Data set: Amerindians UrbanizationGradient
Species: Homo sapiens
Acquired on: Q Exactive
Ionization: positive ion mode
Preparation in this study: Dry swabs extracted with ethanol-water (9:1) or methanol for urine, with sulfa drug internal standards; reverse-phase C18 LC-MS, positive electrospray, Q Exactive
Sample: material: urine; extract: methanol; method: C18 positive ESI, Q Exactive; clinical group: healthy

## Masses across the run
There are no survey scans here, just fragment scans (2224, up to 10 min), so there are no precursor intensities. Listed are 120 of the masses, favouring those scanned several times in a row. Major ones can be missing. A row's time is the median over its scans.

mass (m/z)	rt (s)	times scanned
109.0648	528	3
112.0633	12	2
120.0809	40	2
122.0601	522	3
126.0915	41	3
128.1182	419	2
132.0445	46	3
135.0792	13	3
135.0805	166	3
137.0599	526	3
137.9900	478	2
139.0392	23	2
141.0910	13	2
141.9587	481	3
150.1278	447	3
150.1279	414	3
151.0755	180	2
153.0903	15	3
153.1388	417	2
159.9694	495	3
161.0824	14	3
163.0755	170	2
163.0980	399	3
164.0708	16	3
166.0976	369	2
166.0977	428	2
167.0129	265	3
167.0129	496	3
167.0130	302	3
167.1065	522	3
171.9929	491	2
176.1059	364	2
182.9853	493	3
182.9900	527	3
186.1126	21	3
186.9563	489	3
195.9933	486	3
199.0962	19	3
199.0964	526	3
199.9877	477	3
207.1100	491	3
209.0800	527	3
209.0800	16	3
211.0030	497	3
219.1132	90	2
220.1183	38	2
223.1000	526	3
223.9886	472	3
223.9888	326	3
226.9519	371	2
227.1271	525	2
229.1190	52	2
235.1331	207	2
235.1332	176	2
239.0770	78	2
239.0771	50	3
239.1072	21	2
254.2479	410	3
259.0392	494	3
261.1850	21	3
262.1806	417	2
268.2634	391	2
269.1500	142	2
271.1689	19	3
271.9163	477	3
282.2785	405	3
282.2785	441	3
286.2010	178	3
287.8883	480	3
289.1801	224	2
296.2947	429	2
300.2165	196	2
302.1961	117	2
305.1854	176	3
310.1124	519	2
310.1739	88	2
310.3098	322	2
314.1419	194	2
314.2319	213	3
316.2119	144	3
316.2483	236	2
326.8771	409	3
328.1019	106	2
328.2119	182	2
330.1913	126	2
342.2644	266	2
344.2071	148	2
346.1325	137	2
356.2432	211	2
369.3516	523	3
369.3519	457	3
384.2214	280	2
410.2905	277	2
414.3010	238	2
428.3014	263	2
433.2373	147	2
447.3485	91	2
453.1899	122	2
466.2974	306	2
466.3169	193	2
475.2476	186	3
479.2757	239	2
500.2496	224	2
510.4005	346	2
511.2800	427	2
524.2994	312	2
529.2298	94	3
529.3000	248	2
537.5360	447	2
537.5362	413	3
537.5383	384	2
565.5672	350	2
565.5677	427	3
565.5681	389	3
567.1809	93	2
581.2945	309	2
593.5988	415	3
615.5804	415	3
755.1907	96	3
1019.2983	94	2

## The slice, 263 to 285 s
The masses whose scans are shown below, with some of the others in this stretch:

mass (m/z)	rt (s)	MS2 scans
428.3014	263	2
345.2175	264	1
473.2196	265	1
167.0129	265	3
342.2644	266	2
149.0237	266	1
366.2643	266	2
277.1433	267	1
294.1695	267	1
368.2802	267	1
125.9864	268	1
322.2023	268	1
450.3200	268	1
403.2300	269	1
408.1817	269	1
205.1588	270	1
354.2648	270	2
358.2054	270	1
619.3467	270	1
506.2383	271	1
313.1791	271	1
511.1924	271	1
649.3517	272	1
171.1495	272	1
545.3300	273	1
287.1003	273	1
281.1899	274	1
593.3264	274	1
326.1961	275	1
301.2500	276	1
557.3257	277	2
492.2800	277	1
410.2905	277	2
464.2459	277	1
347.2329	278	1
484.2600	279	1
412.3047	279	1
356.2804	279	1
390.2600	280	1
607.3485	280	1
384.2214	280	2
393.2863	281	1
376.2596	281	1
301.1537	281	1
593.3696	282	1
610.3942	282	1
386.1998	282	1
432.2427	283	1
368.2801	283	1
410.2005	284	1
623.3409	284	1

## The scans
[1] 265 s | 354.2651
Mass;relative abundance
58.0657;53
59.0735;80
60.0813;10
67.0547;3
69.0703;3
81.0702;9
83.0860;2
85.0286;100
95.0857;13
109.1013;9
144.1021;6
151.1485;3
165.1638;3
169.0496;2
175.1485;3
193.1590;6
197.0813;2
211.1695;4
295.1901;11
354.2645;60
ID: Level 3: CAR 13:2 | C20H35NO4 | [M+H]+. The chain is known only by its carbons and double bonds.
Annotated peaks:
- 58.0657 C3H8N+
- 60.0813 C3H10N+
- 81.0702 C6H9+
- 85.0286 C4H5O2+
- 95.0857 C7H11+
- 109.1013 C8H13+
- 144.1021 C7H14NO2+
- 193.1590 C13H21O+
- 211.1695 C13H23O2+
- 295.1901 C17H27O4+ loss of C3H9N
- 354.2645 C20H36NO4+ precursor

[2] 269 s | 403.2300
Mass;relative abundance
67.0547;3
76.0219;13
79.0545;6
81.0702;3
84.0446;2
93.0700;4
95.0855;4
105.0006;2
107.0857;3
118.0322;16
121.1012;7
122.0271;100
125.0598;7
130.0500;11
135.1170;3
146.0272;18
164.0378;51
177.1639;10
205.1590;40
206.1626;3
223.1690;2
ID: By mass alone: 130.0500 C5H8NO3+, 125.0598 C7H9O2+, 121.1012 C9H13+, 79.0545 C6H7+.

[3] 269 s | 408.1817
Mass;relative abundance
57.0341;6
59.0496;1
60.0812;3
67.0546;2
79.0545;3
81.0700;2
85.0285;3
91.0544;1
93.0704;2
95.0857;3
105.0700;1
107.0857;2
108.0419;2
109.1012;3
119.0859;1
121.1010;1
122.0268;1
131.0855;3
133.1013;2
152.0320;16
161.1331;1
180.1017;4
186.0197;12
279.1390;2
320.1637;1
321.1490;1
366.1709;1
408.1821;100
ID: Ion formula probably C19H31NNaO5S+. This ion alone may not settle the call.
Annotated peaks:
- 57.0341 C3H5O+
- 59.0496 C3H7O+
- 60.0812 C3H10N+
- 67.0546 C5H7+
- 79.0545 C6H7+
- 81.0700 C6H9+
- 85.0285 C4H5O2+
- 91.0544 C7H7+
- 93.0704 C7H9+
- 95.0857 C7H11+
- 105.0700 C8H9+
- 107.0857 C8H11+
- 108.0419 C4H7NNaO+
- 109.1012 C8H13+
- 119.0859 C9H11+
- 121.1010 C9H13+
- 122.0268 C3H8NO2S+
- 131.0855 C10H11+
- 133.1013 C10H13+
- 152.0320 C5H7NNaO3+
- 161.1331 C12H17+
- 180.1017 C10H14NO2+
- 279.1390 C14H24NaO2S+
- 321.1490 C16H26NaO3S+ loss of C3H5NO2
- 366.1709 C17H29NNaO4S+ loss of C2H2O
- 408.1821 C19H31NNaO5S+ precursor

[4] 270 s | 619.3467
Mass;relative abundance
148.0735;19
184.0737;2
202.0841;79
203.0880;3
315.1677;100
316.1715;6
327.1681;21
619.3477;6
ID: Likely Stercobilinogen, CCC1C(=O)NC(Cc2[nH]c(Cc3[nH]c(CC4NC(=O)C(C)C4CC)c(C)c3CCC(=O)O)c(CCC(=O)O)c2C)C1C (C33H48N4O6, [M+Na]+).
Annotated peaks:
- 148.0735 C7H11NNaO+
- 202.0841 C10H13NNaO2+
- 619.3477 C33H48N4NaO6+ precursor
Candidates for C33H48N4O6 [M+Na]+, with the chance of each:
- Stercobilinogen, CCC1C(=O)NC(Cc2[nH]c(Cc3[nH]c(CC4NC(=O)C(C)C4CC)c(C)c3CCC(=O)O)c(CCC(=O)O)c2C)C1C 77%
- other 23%

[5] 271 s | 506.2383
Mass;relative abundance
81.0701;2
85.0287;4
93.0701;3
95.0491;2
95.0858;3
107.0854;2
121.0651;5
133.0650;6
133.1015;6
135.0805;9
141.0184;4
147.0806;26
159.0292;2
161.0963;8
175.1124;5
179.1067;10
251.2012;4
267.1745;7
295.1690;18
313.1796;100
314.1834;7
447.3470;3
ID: C26H36NO9+; most likely C26H32O9 as [M+NH4]+. No structure assigned.
Annotated peaks:
- 85.0287 C4H5O2+
- 121.0651 C8H9O+
- 133.0650 C9H9O+
- 133.1015 C10H13+
- 135.0805 C9H11O+
- 141.0184 C6H5O4+
- 147.0806 C10H11O+
- 161.0963 C11H13O+
- 175.1124 C12H15O+
- 179.1067 C11H15O2+
- 267.1745 C19H23O+
- 295.1690 C20H23O2+
- 313.1796 C20H25O3+

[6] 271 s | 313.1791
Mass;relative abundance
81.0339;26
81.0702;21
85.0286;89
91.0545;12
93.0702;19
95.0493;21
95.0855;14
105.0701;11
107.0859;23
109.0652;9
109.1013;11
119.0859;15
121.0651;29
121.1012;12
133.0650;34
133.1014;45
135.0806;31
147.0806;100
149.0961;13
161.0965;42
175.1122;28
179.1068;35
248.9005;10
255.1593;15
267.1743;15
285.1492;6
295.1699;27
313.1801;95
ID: Composition C20H25O3+; not identified further.
Annotated peaks:
- 81.0339 C5H5O+
- 81.0702 C6H9+
- 85.0286 C4H5O2+
- 91.0545 C7H7+
- 93.0702 C7H9+
- 95.0493 C6H7O+
- 95.0855 C7H11+
- 105.0701 C8H9+
- 107.0859 C8H11+
- 109.0652 C7H9O+
- 109.1013 C8H13+
- 119.0859 C9H11+
- 121.0651 C8H9O+
- 121.1012 C9H13+
- 133.0650 C9H9O+
- 133.1014 C10H13+
- 135.0806 C9H11O+
- 147.0806 C10H11O+
- 149.0961 C10H13O+
- 161.0965 C11H13O+
- 175.1122 C12H15O+
- 179.1068 C11H15O2+
- 267.1743 C19H23O+ loss of CH2O2
- 285.1492 C18H21O3+ loss of C2H4
- 295.1699 C20H23O2+ loss of H2O
- 313.1801 C20H25O3+ precursor

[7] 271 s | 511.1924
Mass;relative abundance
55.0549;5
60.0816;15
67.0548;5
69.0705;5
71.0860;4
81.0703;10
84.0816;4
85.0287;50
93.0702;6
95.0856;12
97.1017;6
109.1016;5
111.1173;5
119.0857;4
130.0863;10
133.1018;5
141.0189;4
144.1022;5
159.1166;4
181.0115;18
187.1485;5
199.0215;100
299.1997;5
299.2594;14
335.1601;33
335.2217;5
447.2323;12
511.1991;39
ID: Elutes with scan 5, and the two masses fit one molecule, C26H32O9, as [M+NH4]+ there and [M+Na]+ here. The ion is then C26H32NaO9+.
Annotated peaks:
- 55.0549 C4H7+
- 67.0548 C5H7+
- 69.0705 C5H9+
- 71.0860 C5H11+
- 81.0703 C6H9+
- 85.0287 C4H5O2+
- 93.0702 C7H9+
- 95.0856 C7H11+
- 97.1017 C7H13+
- 109.1016 C8H13+
- 111.1173 C8H15+
- 119.0857 C9H11+
- 133.1018 C10H13+
- 181.0115 C6H6NaO5+
- 187.1485 C14H19+
- 199.0215 C6H8NaO6+
- 511.1991 C26H32NaO9+ precursor

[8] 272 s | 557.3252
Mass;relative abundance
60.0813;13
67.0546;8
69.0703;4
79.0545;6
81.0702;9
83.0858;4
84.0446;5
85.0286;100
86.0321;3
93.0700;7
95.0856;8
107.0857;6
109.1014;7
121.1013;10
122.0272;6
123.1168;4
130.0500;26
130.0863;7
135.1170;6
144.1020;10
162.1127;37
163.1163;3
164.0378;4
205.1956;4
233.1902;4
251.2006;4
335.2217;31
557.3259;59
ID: Formula candidates: C28H49N2O7S+, score 0.13. By mass alone: 162.1127 C7H16NO3+, 144.1020 C7H14NO2+, 135.1170 C10H15+, 130.0863 C6H12NO2+, 130.0500 C5H8NO3+, 121.1013 C9H13+, 109.1014 C8H13+, 107.0857 C8H11+, 95.0856 C7H11+, 93.0700 C7H9+, 85.0286 C4H5O2+, 81.0702 C6H9+, 79.0545 C6H7+, 67.0546 C5H7+, 60.0813 C3H10N+. Often a marker: 85.0286 (the acylcarnitine marker); isomers are possible.

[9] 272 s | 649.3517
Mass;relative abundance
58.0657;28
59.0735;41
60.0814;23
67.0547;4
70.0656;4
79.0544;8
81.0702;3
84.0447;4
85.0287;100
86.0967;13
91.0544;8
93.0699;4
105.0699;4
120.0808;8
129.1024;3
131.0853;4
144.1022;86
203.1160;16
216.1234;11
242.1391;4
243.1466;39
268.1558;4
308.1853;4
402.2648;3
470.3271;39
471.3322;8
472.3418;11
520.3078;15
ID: Formula candidates: C34H53N2O8S+, score 0.17. Precursor loses C5H7NO3 to 520.3078. By mass alone: 144.1022 C7H14NO2+, 120.0808 C8H10N+, 91.0544 C7H7+, 86.0967 C5H12N+, 85.0287 C4H5O2+, 79.0544 C6H7+, 60.0814 C3H10N+, 58.0657 C3H8N+. Often a marker: 85.0287 (the acylcarnitine marker); isomers are possible.

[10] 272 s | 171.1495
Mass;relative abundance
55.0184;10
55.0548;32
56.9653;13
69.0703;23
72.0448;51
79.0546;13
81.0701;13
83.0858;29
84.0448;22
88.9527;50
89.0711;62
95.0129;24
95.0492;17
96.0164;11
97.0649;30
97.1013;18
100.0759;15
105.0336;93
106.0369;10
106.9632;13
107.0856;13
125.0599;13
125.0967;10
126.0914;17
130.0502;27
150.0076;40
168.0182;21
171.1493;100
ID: C9H19N2O+; most likely C9H18N2O as [M+H]+. No structure assigned. This scan alone may not settle the call.
Annotated peaks:
- 55.0184 C3H3O+
- 55.0548 C4H7+
- 69.0703 C5H9+
- 72.0448 C3H6NO+ loss of C6H13N
- 79.0546 C6H7+
- 81.0701 C6H9+ loss of C3H10N2O
- 83.0858 C6H11+ loss of C3H8N2O
- 84.0448 C4H6NO+ loss of C5H13N
- 89.0711 C3H9N2O+ loss of C6H10
- 97.0649 C6H9O+ loss of C3H10N2
- 97.1013 C7H13+ loss of C2H6N2O
- 100.0759 C5H10NO+ loss of C4H9N
- 107.0856 C8H11+
- 125.0967 C8H13O+ loss of CH6N2
- 126.0914 C7H12NO+ loss of C2H7N
- 171.1493 C9H19N2O+ precursor

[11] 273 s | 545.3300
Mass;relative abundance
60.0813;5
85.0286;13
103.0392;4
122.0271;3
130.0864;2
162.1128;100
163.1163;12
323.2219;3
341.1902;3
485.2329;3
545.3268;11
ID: By mass alone: 162.1128 C7H16NO3+, 85.0286 C4H5O2+, 60.0813 C3H10N+.

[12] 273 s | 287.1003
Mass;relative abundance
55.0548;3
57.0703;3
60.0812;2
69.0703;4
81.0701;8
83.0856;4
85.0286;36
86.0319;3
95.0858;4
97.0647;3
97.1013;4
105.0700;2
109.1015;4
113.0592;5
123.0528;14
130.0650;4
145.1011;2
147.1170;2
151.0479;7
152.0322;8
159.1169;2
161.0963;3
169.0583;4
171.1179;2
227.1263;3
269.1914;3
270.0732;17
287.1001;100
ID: Likely Phenylacetylglutamine, NC(=O)CCC(NC(=O)Cc1ccccc1)C(=O)O (C13H16N2O4, [M+Na]+).
Annotated peaks:
- 55.0548 C4H7+
- 57.0703 C4H9+
- 60.0812 C3H10N+
- 69.0703 C5H9+
- 81.0701 C6H9+
- 83.0856 C6H11+
- 85.0286 C4H5O2+
- 95.0858 C7H11+
- 97.0647 C6H9O+
- 97.1013 C7H13+
- 105.0700 C8H9+
- 109.1015 C8H13+
- 113.0592 C6H9O2+
- 123.0528 C4H8N2NaO+
- 130.0650 C9H8N+
- 145.1011 C11H13+
- 147.1170 C11H15+
- 151.0479 C5H8N2NaO2+
- 152.0322 C5H7NNaO3+
- 159.1169 C12H15+
- 161.0963 C11H13O+
- 169.0583 C5H10N2NaO3+
- 270.0732 C13H13NNaO4+ loss of NH3
- 287.1001 C13H16N2NaO4+ precursor
Candidates for C13H16N2O4 [M+Na]+, with the chance of each:
- Phenylacetylglutamine, NC(=O)CCC(NC(=O)Cc1ccccc1)C(=O)O 82%
- other 18%

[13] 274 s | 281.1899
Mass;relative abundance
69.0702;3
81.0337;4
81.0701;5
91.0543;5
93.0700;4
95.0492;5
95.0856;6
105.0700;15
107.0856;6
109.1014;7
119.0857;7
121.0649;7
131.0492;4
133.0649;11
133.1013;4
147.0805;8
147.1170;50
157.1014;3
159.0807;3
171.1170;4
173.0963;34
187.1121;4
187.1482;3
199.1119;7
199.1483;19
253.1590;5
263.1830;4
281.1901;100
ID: Composition C20H25O+; not identified further.
Annotated peaks:
- 69.0702 C5H9+
- 81.0337 C5H5O+
- 81.0701 C6H9+
- 91.0543 C7H7+
- 93.0700 C7H9+
- 95.0492 C6H7O+
- 95.0856 C7H11+
- 105.0700 C8H9+
- 107.0856 C8H11+
- 109.1014 C8H13+
- 119.0857 C9H11+
- 121.0649 C8H9O+
- 131.0492 C9H7O+
- 133.0649 C9H9O+
- 133.1013 C10H13+
- 147.0805 C10H11O+
- 147.1170 C11H15+
- 157.1014 C12H13+
- 159.0807 C11H11O+
- 171.1170 C13H15+
- 173.0963 C12H13O+
- 187.1121 C13H15O+ loss of C7H10
- 187.1482 C14H19+ loss of C6H6O
- 199.1119 C14H15O+ loss of C6H10
- 199.1483 C15H19+ loss of C5H6O
- 253.1590 C18H21O+ loss of C2H4
- 281.1901 C20H25O+ precursor

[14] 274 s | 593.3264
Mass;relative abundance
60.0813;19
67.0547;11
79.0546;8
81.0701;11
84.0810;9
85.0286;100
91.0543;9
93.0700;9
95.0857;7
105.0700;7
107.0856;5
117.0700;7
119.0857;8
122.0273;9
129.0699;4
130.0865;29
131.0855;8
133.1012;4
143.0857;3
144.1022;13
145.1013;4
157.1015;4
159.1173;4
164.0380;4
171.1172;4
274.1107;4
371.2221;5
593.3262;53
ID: Formula candidates: C31H49N2O7S+, score 0.30. By mass alone: 144.1022 C7H14NO2+, 131.0855 C10H11+, 130.0865 C6H12NO2+, 119.0857 C9H11+, 117.0700 C9H9+, 105.0700 C8H9+, 95.0857 C7H11+, 93.0700 C7H9+, 91.0543 C7H7+, 85.0286 C4H5O2+, 84.0810 C5H10N+, 81.0701 C6H9+, 79.0546 C6H7+, 67.0547 C5H7+, 60.0813 C3H10N+. Often a marker: 85.0286 (the acylcarnitine marker); isomers are possible.

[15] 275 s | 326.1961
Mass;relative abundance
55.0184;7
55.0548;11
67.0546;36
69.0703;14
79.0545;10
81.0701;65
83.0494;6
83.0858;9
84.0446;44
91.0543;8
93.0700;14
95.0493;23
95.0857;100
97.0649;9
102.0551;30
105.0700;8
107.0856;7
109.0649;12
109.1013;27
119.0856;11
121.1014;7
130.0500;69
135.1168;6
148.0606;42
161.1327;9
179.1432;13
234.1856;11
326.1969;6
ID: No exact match. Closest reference: FA 16:3 amide of glutamic acid ([M+H]+ 380.2431), shifted by -54.0470 (-C4H6). Likely C17H27NO5, observed as [M+H]+. The scaffold is a hypothesis.
Annotated peaks:
- 55.0548 C4H7+
- 67.0546 C5H7+
- 69.0703 C5H9+
- 79.0545 C6H7+
- 81.0701 C6H9+
- 83.0494 C5H7O+
- 83.0858 C6H11+
- 84.0446 C4H6NO+
- 91.0543 C7H7+
- 93.0700 C7H9+
- 95.0493 C6H7O+
- 95.0857 C7H11+
- 97.0649 C6H9O+
- 102.0551 C4H8NO2+
- 105.0700 C8H9+
- 107.0856 C8H11+
- 109.0649 C7H9O+
- 109.1013 C8H13+
- 119.0856 C9H11+
- 121.1014 C9H13+
- 130.0500 C5H8NO3+
- 135.1168 C10H15+
- 148.0606 C5H10NO4+
- 161.1327 C12H17+
- 179.1432 C12H19O+
- 326.1969 C17H28NO5+ precursor

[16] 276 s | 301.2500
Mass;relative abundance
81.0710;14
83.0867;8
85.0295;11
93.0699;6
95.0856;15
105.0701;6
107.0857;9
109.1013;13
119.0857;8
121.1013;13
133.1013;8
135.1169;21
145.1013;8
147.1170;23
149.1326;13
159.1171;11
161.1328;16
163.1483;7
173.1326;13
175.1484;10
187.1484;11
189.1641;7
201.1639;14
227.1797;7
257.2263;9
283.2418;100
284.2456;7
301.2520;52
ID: By mass alone: 163.1483 C12H19+, 149.1326 C11H17+, 135.1169 C10H15+, 121.1013 C9H13+, 109.1013 C8H13+, 107.0857 C8H11+, 95.0856 C7H11+, 93.0699 C7H9+.

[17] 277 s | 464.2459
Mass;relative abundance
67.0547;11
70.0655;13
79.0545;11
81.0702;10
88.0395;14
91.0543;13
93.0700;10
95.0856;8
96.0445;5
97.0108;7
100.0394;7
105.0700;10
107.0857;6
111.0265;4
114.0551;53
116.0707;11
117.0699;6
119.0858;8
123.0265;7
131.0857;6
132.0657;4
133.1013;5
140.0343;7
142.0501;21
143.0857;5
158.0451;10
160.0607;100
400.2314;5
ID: Formula candidates: C25H38NO5S+, score 0.75. Top candidate: [M+H]+ of C25H37NO5S. Under C25H38NO5S+: fragments: 400.2314 C24H34NO2S+, 160.0607 C6H10NO4+, 158.0451 C6H8NO4+, 143.0857 C11H11+, 142.0501 C6H8NO3+, 140.0343 C6H6NO3+, 133.1013 C10H13+, 132.0657 C5H10NO3+, 131.0857 C10H11+, 123.0265 C7H7S+, 119.0858 C9H11+, 117.0699 C9H9+, 116.0707 C5H10NO2+, 114.0551 C5H8NO2+, 111.0265 C6H7S+, 107.0857 C8H11+, 105.0700 C8H9+, 100.0394 C4H6NO2+, 97.0108 C5H5S+, 96.0445 C5H6NO+, 95.0856 C7H11+, 93.0700 C7H9+, 91.0543 C7H7+, 88.0395 C3H6NO2+, 81.0702 C6H9+, 79.0545 C6H7+, 70.0655 C4H8N+, 67.0547 C5H7+.

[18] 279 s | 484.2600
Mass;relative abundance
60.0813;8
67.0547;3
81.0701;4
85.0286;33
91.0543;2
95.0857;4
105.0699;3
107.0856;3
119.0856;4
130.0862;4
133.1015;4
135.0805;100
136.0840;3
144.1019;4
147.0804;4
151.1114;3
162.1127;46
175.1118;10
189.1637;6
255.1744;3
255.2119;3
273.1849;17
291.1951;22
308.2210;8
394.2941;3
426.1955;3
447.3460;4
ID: Formula candidates: C30H34N3O3+, score 0.24; C28H39NO4P+, score 0.08. By mass alone: 162.1127 C7H16NO3+, 135.0805 C9H11O+, 85.0286 C4H5O2+, 60.0813 C3H10N+. Often a marker: 85.0286 (the acylcarnitine marker); isomers are possible.

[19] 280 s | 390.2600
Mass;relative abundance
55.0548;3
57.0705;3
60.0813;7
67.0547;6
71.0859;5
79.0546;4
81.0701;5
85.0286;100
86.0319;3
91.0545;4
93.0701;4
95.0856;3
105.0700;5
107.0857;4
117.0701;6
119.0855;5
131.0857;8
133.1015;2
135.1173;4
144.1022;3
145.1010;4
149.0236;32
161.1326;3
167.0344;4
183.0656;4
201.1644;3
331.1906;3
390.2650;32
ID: Probably CAR 14:2, C21H37NO4, as [M+Na]+. This ion alone may not settle the call.
Annotated peaks:
- 60.0813 C3H10N+
- 67.0547 C5H7+
- 71.0859 C5H11+
- 81.0701 C6H9+
- 85.0286 C4H5O2+
- 93.0701 C7H9+
- 105.0700 C8H9+
- 107.0857 C8H11+
- 117.0701 C9H9+
- 119.0855 C9H11+
- 131.0857 C10H11+
- 149.0236 C8H5O3+
- 183.0656 C9H11O4+
- 390.2650 C21H37NNaO4+ precursor

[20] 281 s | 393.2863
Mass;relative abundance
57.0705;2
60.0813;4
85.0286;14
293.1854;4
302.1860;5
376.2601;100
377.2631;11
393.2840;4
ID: Tentatively CC(C)(C)C(=O)Nc1cc(NC(=O)C(C)(C)C)cc(NC(=O)C(C)(C)C)c1 (C21H33N3O3, [M+NH4]+). Likely class: Benzene and substituted derivatives.
Annotated peaks:
- 85.0286 C4H5O2+
- 376.2601 C21H34N3O3+ loss of NH3
- 393.2840 C21H37N4O3+ precursor
Candidates for C21H33N3O3 [M+NH4]+, with the chance of each:
- CC(C)(C)C(=O)Nc1cc(NC(=O)C(C)(C)C)cc(NC(=O)C(C)(C)C)c1 54%
- other 46%

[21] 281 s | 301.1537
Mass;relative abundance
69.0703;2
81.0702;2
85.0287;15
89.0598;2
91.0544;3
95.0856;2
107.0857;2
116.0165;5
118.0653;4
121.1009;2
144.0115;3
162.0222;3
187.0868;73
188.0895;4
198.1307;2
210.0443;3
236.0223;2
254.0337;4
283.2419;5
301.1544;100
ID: Formula candidates: C17H21N2O3+, score 0.52. Top candidate: [M+H]+ of C17H20N2O3. Under C17H21N2O3+: fragment formulas: 187.0868 C11H11N2O+, 118.0653 C8H8N+, 91.0544 C7H7+, 85.0287 C4H5O2+.

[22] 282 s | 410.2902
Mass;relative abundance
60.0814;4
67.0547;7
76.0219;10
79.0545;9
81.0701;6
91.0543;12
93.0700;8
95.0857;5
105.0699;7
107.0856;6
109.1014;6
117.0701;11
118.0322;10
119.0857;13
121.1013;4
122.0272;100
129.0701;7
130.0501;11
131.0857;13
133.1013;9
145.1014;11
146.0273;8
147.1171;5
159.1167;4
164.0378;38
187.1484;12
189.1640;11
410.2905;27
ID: Composition C23H40NO5+; not identified further. This scan alone may not settle the call. Some main peaks are unassigned, so the spectrum may be mixed.

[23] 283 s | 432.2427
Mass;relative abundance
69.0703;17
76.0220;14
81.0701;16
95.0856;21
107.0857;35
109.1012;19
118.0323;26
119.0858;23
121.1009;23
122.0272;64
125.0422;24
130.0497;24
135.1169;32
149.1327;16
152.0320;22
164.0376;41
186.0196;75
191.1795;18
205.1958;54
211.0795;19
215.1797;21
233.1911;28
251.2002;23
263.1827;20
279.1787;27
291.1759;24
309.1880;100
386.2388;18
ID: C21H38NO6S+; most likely C21H37NO6S as [M+H]+. No structure assigned.
Annotated peaks:
- 69.0703 C5H9+
- 76.0220 C2H6NS+
- 81.0701 C6H9+
- 95.0856 C7H11+
- 107.0857 C8H11+
- 109.1012 C8H13+
- 118.0323 C4H8NOS+
- 119.0858 C9H11+
- 121.1009 C9H13+
- 122.0272 C3H8NO2S+
- 125.0422 C7H9S+
- 130.0497 C5H8NO3+
- 135.1169 C10H15+
- 149.1327 C11H17+
- 164.0376 C5H10NO3S+
- 191.1795 C14H23+
- 205.1958 C15H25+
- 211.0795 C11H15O2S+
- 215.1797 C16H23+
- 233.1911 C16H25O+
- 251.2002 C16H27O2+
- 263.1827 C17H27S+
- 279.1787 C17H27OS+
- 309.1880 C18H29O2S+

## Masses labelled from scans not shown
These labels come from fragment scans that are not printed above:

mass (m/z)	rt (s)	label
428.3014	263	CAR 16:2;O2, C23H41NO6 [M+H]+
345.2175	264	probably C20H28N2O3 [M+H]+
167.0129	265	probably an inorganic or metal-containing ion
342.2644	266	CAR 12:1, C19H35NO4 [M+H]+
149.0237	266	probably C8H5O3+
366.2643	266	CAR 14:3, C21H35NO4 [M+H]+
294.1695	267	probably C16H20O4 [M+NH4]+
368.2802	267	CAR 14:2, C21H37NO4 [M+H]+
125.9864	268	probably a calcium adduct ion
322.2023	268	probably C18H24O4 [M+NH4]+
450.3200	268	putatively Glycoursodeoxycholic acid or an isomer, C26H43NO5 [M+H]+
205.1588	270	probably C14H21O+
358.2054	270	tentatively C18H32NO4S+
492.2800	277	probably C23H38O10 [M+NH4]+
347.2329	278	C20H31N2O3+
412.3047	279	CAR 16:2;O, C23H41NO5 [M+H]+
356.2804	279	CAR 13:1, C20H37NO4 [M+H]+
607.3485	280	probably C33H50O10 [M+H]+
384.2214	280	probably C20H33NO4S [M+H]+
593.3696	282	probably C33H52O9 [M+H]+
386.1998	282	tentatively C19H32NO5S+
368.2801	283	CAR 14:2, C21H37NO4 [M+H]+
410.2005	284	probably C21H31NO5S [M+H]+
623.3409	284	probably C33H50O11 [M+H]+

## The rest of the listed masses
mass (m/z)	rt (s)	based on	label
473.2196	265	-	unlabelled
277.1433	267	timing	probably [M+H]+ of the molecule that gives 294.1695 (C16H20O4)
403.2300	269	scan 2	unlabelled
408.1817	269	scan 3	tentatively C19H31NNaO5S+
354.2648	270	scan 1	CAR 13:2, C20H35NO4 [M+H]+
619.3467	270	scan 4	likely Stercobilinogen, C33H48N4O6 [M+Na]+
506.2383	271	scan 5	probably C26H32O9 [M+NH4]+
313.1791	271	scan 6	C20H25O3+
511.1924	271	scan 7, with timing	probably [M+Na]+ of the molecule that gives 506.2383 (C26H32O9)
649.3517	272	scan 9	unlabelled
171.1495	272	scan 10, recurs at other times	probably C9H18N2O [M+H]+ (perhaps background, or a peak's tail)
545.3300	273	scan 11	unlabelled
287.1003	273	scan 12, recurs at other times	likely Phenylacetylglutamine, C13H16N2O4 [M+Na]+ (perhaps background, or a peak's tail)
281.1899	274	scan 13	C20H25O+
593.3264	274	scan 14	unlabelled
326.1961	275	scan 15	probably C17H27NO5 [M+H]+
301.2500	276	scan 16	unlabelled
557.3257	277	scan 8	unlabelled
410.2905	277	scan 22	probably C23H40NO5+ (the spectrum may be mixed)
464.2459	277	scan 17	unlabelled
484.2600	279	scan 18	unlabelled
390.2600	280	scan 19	likely CAR 14:2, C21H37NO4 [M+Na]+
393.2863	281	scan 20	tentatively CC(C)(C)C(=O)Nc1cc(NC(=O)C(C)(C)C)cc(NC(=O)C(C)(C)C)c1, C21H33N3O3 [M+NH4]+, usually a lab contaminant
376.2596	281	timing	probably [M+H]+ of the molecule that gives 393.2863 (C21H33N3O3), usually a lab contaminant
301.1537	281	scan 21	unlabelled
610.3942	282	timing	probably [M+NH4]+ of the molecule that gives 593.3696 (C33H52O9)
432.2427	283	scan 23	probably C21H37NO6S [M+H]+

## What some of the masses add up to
- At 267 s, 2 masses probably come from one molecule, C16H20O4: 294.1695 [M+NH4]+ and 277.1433 [M+H]+.
- At 271 s, 2 masses probably come from one molecule, C26H32O9: 506.2383 [M+NH4]+ and 511.1924 [M+Na]+.
- At 281 s, 2 masses probably come from one molecule, tentatively CC(C)(C)C(=O)Nc1cc(NC(=O)C(C)(C)C)cc(NC(=O)C(C)(C)C)c1 (C21H33N3O3), usually a lab contaminant: 393.2863 [M+NH4]+ and 376.2596 [M+H]+.
- At 282 s, 2 masses probably come from one molecule, C33H52O9: 593.3696 [M+H]+ and 610.3942 [M+NH4]+.